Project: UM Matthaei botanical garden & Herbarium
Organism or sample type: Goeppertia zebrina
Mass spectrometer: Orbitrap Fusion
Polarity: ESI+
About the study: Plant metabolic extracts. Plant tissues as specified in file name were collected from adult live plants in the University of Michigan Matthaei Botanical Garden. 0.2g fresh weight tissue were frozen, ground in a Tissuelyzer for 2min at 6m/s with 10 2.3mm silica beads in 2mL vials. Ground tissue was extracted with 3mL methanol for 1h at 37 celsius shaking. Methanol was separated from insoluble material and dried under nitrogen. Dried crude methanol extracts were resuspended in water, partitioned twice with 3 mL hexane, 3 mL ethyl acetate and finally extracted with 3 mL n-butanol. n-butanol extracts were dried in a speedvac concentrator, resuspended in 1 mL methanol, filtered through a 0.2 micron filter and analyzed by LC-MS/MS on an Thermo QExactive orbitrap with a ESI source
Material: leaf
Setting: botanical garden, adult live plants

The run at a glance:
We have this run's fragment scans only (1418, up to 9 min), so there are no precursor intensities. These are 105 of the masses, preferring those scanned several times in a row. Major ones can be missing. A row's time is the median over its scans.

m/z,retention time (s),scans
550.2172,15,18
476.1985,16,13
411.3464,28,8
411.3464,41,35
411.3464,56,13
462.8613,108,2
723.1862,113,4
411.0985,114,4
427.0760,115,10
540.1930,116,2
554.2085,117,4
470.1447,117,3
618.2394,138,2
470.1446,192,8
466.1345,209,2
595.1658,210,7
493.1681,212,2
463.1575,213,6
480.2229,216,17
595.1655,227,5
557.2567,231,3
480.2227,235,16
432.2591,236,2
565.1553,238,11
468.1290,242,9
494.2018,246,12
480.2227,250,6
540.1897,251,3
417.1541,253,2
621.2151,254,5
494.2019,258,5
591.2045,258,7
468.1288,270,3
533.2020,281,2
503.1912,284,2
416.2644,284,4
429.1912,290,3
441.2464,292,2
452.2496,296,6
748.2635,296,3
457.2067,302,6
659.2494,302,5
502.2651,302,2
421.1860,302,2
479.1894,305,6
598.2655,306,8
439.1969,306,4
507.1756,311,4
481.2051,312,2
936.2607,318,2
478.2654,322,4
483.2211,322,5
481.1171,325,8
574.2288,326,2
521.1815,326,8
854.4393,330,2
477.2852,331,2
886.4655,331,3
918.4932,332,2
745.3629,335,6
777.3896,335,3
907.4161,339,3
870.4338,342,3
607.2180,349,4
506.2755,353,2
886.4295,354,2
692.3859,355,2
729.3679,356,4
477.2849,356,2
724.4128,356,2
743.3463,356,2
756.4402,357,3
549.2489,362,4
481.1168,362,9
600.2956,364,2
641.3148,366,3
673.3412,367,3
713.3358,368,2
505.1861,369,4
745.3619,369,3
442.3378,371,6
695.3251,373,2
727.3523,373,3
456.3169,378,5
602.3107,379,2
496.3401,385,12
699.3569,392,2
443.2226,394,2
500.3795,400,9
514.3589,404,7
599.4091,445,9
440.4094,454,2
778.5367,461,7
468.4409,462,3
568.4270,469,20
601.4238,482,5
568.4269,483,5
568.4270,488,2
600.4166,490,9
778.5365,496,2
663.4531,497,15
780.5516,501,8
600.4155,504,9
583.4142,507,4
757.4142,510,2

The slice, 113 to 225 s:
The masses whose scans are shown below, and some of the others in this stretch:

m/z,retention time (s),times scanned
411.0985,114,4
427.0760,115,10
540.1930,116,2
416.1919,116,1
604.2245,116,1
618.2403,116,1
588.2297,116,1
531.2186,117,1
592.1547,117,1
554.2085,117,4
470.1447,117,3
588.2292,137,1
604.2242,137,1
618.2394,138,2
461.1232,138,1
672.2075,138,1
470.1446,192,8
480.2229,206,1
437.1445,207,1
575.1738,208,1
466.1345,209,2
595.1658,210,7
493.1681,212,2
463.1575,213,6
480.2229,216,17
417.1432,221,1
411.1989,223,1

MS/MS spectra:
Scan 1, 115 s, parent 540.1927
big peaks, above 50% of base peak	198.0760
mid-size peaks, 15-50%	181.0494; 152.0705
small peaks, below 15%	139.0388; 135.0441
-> Ion formula probably C21H34NO15+. A better scan would help confirm this. Estimated probability 0.82.
Assigned peaks: 139.0388 C7H7O3+; 152.0705 C8H10NO2+; 181.0494 C9H9O4+; 198.0760 C9H12NO4+

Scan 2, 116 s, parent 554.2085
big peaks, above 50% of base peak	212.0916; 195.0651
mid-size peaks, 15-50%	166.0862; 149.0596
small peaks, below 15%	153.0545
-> Ion formula probably C22H36NO15+. A better scan would help confirm this. Estimated probability 0.87.
Assigned peaks: 149.0596 C9H9O2+; 153.0545 C8H9O3+; 166.0862 C9H12NO2+; 195.0651 C10H11O4+; 212.0916 C10H14NO4+

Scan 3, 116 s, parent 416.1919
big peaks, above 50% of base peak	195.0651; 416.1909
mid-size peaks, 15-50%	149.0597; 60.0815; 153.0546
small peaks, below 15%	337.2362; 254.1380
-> Likely formula C19H29NO9 ([M+H]+, ion C19H30NO9+). Estimated probability 0.77.
Candidates for C19H29NO9 [M+H]+, with the chance of each: COc1cc(CC(C(=O)[O-])[N+](C)(C)C)ccc1OC1OC(CO)C(O)C(O)C1O (in silico) 0.15; something else 0.85
Assigned peaks: 60.0815 C3H10N+; 149.0597 C9H9O2+; 153.0546 C8H9O3+; 195.0651 C10H11O4+; 416.1909 C19H30NO9+ (precursor)

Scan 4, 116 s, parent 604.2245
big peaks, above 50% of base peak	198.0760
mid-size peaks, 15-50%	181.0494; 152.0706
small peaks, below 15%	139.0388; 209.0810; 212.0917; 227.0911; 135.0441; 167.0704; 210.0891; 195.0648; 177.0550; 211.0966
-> Candidate ion formulas, none certain: C26H38NO15+ 0.87. If right, neutral C26H34O15, [M+NH4]+. If C26H38NO15+: fragment formulas: 227.0911 C11H15O5+, 212.0917 C10H14NO4+, 209.0810 C11H13O4+, 198.0760 C9H12NO4+, 181.0494 C9H9O4+, 152.0706 C8H10NO2+, 139.0388 C7H7O3+.

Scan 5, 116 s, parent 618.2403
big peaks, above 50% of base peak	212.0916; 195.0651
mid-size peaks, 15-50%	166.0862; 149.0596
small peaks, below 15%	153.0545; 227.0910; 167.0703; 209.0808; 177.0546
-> Ion formula probably C27H40NO15+. Estimated probability 0.51.
Assigned peaks: 149.0596 C9H9O2+; 153.0545 C8H9O3+; 166.0862 C9H12NO2+; 195.0651 C10H11O4+; 212.0916 C10H14NO4+; 227.0910 C11H15O5+

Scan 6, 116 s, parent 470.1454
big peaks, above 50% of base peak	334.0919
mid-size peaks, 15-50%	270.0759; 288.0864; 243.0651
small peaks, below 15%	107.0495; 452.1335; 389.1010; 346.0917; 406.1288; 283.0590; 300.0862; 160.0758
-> Likely formula C24H23NO9 ([M+H]+, ion C24H24NO9+). Estimated probability 0.86.
Assigned peaks: 107.0495 C7H7O+; 243.0651 C14H11O4+; 270.0759 C15H12NO4+; 288.0864 C15H14NO5+; 334.0919 C16H16NO7+; 346.0917 C17H16NO7+; 389.1010 C23H17O6+; 406.1288 C23H20NO6+ (loss of CH2O2 + H2O); 452.1335 C24H22NO8+ (loss of H2O)

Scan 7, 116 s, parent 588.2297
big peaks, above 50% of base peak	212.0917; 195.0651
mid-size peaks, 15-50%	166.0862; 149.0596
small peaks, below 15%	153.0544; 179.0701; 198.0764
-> Candidate ion formulas, none certain: C26H38NO14+ 0.82. If right, neutral C26H34O14, [M+NH4]+. If C26H38NO14+: assigned product ions: 212.0917 C10H14NO4+, 195.0651 C10H11O4+, 166.0862 C9H12NO2+, 153.0544 C8H9O3+, 149.0596 C9H9O2+.

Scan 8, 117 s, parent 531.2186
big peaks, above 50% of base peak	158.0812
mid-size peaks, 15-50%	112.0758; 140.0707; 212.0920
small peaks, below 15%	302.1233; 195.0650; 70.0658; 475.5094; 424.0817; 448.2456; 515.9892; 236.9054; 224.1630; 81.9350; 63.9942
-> Ion formula probably C23H35N2O12+. This ion alone may not settle the call. Estimated probability 0.67.
Assigned peaks: 70.0658 C4H8N+; 112.0758 C6H10NO+; 140.0707 C7H10NO2+; 158.0812 C7H12NO3+; 195.0650 C10H11O4+; 212.0920 C10H14NO4+; 302.1233 C13H20NO7+

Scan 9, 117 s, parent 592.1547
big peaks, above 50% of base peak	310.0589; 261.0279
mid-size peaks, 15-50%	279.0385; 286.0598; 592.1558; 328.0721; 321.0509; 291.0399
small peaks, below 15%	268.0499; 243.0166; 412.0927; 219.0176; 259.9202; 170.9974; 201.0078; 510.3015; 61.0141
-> Precursor loses C6H12O6 to 412.0927, C12H20O10 to 268.0499. Candidate ion formulas, none certain: C20H36NO15P2+ 0.08.

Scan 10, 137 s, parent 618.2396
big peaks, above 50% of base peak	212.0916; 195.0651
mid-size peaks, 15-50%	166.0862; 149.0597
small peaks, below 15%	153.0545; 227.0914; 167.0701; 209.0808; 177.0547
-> Ion formula probably C27H40NO15+. Estimated probability 0.51.
Assigned peaks: 149.0597 C9H9O2+; 153.0545 C8H9O3+; 166.0862 C9H12NO2+; 195.0651 C10H11O4+; 212.0916 C10H14NO4+; 227.0914 C11H15O5+

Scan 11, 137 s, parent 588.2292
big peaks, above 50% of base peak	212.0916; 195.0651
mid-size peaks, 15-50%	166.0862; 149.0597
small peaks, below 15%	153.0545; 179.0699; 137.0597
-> The ion is best explained as C26H38NO14+.
Assigned peaks: 149.0597 C9H9O2+; 153.0545 C8H9O3+; 166.0862 C9H12NO2+; 195.0651 C10H11O4+; 212.0916 C10H14NO4+

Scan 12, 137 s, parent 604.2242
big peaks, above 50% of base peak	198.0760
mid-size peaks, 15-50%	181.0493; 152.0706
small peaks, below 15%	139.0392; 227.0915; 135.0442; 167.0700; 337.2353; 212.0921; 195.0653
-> Candidate ion formulas, none certain: C26H38NO15+ 0.87. If right, neutral C26H34O15, [M+NH4]+. If C26H38NO15+: peaks explained: 227.0915 C11H15O5+, 198.0760 C9H12NO4+, 181.0493 C9H9O4+, 152.0706 C8H10NO2+, 139.0392 C7H7O3+.

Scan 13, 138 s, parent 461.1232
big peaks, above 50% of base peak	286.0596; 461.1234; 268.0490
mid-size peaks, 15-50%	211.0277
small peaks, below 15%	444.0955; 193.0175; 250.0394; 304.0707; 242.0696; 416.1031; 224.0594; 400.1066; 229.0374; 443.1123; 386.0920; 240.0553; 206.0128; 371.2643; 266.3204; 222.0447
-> Candidate ion formulas, none certain: C18H25N2O10S+ 0.40.

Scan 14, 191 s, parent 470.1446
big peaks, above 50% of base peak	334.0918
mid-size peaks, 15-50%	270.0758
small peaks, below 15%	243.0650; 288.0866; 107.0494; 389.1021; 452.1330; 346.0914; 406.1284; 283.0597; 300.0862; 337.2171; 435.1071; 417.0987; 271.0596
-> Ion formula probably C24H24NO9+. Estimated probability 0.88.
Assigned peaks: 107.0494 C7H7O+; 243.0650 C14H11O4+; 270.0758 C15H12NO4+; 283.0597 C16H11O5+; 288.0866 C15H14NO5+; 334.0918 C16H16NO7+; 346.0914 C17H16NO7+; 389.1021 C23H17O6+; 406.1284 C23H20NO6+ (loss of CH2O2 + H2O); 452.1330 C24H22NO8+ (loss of H2O)

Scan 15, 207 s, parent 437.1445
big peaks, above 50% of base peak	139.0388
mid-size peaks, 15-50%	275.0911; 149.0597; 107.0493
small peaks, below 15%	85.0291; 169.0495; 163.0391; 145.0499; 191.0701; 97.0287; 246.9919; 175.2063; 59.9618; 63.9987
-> OCC1OC(Oc2cc(O)c3c(c2)OC(c2ccc(O)cc2)C(O)C3)C(O)C(O)C1O or a close isomer (C21H24O10, [M+H]+). Estimated probability 0.93.
Candidates for C21H24O10 [M+H]+, with the chance of each: OCC1OC(Oc2cc(O)c3c(c2)OC(c2ccc(O)cc2)C(O)C3)C(O)C(O)C1O 0.38; epiafzelechin 3-o-beta-d-allopyranoside, OCC1OC(OC2Cc3c(O)cc(O)cc3OC2c2ccc(O)cc2)C(O)C(O)C1O 0.07; OCC1OC(Oc2cc(O)cc3c2CC(O)C(c2ccc(O)cc2)O3)C(O)C(O)C1O 0.04; OCC1OC(Oc2ccc(C3Oc4cc(O)cc(O)c4CC3O)cc2)C(O)C(O)C1O 0.04; something else 0.47
Assigned peaks: 85.0291 C4H5O2+; 107.0493 C7H7O+; 139.0388 C7H7O3+; 149.0597 C9H9O2+; 169.0495 C8H9O4+; 275.0911 C15H15O5+

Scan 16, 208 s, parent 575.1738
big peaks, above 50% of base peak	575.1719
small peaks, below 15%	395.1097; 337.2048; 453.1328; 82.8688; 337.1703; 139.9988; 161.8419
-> The ion is C26H32NaO13+. This ion alone may not settle the call.

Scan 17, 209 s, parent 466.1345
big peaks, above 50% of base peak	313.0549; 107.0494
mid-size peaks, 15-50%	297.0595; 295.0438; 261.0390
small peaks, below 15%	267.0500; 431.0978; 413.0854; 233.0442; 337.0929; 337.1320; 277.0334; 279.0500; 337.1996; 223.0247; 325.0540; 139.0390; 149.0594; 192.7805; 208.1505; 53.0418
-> Likely formula C21H20O11 ([M+NH4]+, ion C21H24NO11+). Estimated probability 0.99. Likely class: Flavonoids.
Assigned peaks: 107.0494 C7H7O+; 139.0390 C7H7O3+; 149.0594 C9H9O2+; 223.0247 C10H7O6+; 233.0442 C12H9O5+; 261.0390 C13H9O6+; 267.0500 C12H11O7+; 277.0334 C13H9O7+; 279.0500 C13H11O7+; 295.0438 C13H11O8+; 297.0595 C13H13O8+; 313.0549 C13H13O9+; 337.0929 C16H17O8+; 337.1320 C20H19NO4+•; 413.0854 C21H17O9+ (loss of 2 H2O + NH3); 431.0978 C21H19O10+ (loss of H2O + NH3)

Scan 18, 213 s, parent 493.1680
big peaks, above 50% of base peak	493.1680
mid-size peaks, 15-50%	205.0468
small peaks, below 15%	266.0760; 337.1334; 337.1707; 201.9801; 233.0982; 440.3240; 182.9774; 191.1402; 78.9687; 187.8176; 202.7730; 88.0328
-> Likely formula C22H30O11 ([M+Na]+, ion C22H30NaO11+). A better scan would help confirm this. Estimated probability 0.91.
Candidates for C22H30O11 [M+Na]+, with the chance of each: COc1cc(C(O)C(CO)Oc2c(OC)cc(C(O)C(O)CO)cc2OC)cc(OC)c1O (in silico) 0.16; something else 0.84
Assigned peaks: 191.1402 C11H20NaO+; 205.0468 C9H10NaO4+; 266.0760 C11H15NaO6+•; 493.1680 C22H30NaO11+ (precursor)

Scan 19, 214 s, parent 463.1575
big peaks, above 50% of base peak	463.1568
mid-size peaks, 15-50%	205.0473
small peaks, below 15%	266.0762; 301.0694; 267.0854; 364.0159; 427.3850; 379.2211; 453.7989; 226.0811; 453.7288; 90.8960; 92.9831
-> Likely formula C21H28O10 ([M+Na]+, ion C21H28NaO10+). Estimated probability 0.80.
Candidates for C21H28O10 [M+Na]+, with the chance of each: COc1cc(C(O)C(CO)Oc2c(OC)cc(C(O)C(O)CO)cc2OC)ccc1O 0.49; something else 0.51
Assigned peaks: 205.0473 C9H10NaO4+; 266.0762 C11H15NaO6+•; 301.0694 C14H14NaO6+; 463.1568 C21H28NaO10+ (precursor)

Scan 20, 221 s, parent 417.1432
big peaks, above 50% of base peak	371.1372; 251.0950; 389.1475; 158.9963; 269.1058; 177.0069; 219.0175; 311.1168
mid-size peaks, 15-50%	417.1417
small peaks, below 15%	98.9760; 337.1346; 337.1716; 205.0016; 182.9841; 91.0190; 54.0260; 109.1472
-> Reads as metal adduct ion. Estimated probability 0.65.

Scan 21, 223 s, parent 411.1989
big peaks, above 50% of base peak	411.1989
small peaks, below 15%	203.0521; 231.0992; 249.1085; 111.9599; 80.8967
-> Ion formula probably C19H32NaO8+. Estimated probability 0.88.
Candidates for C19H32O8 [M+Na]+, with the chance of each: Dihydroroseoside, CC(C=CC1(O)C(C)CC(=O)CC1(C)C)OC1OC(CO)C(O)C(O)C1O 0.25; Rehmaionoside C, CC(=O)C=CC1(O)C(C)(C)CCCC1(C)OC1OC(CO)C(O)C(O)C1O 0.03; CC1=C(C)C(C)(C=CC(C)OC2OC(CO)C(O)C(O)C2O)CC(O)C1O 0.03; something else 0.69
Assigned peaks: 203.0521 C6H12NaO6+; 231.0992 C12H16NaO3+; 411.1989 C19H32NaO8+ (precursor)

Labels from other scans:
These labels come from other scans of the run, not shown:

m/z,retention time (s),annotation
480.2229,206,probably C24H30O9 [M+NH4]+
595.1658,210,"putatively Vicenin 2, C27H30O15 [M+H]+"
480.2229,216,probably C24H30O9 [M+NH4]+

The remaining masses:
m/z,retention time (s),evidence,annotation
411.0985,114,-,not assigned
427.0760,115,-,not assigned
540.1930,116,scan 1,tentatively C21H34NO15+
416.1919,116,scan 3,probably C19H29NO9 [M+H]+
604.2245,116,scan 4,not assigned
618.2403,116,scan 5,tentatively C27H40NO15+
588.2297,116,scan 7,not assigned
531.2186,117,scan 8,tentatively C23H35N2O12+
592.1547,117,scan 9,not assigned
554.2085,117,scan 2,tentatively C22H36NO15+
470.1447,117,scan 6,probably C24H23NO9 [M+H]+
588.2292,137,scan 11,C26H38NO14+
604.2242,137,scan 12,not assigned
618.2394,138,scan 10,tentatively C27H40NO15+
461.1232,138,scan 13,not assigned
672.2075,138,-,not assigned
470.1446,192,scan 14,tentatively C24H24NO9+
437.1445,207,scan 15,"OCC1OC(Oc2cc(O)c3c(c2)OC(c2ccc(O)cc2)C(O)C3)C(O)C(O)C1O or an isomer, C21H24O10 [M+H]+"
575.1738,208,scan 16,probably C26H32NaO13+
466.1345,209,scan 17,probably C21H20O11 [M+NH4]+
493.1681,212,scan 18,probably C22H30O11 [M+Na]+
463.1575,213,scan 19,probably C21H28O10 [M+Na]+
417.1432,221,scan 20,probably a metal adduct ion
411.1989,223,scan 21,tentatively C19H32NaO8+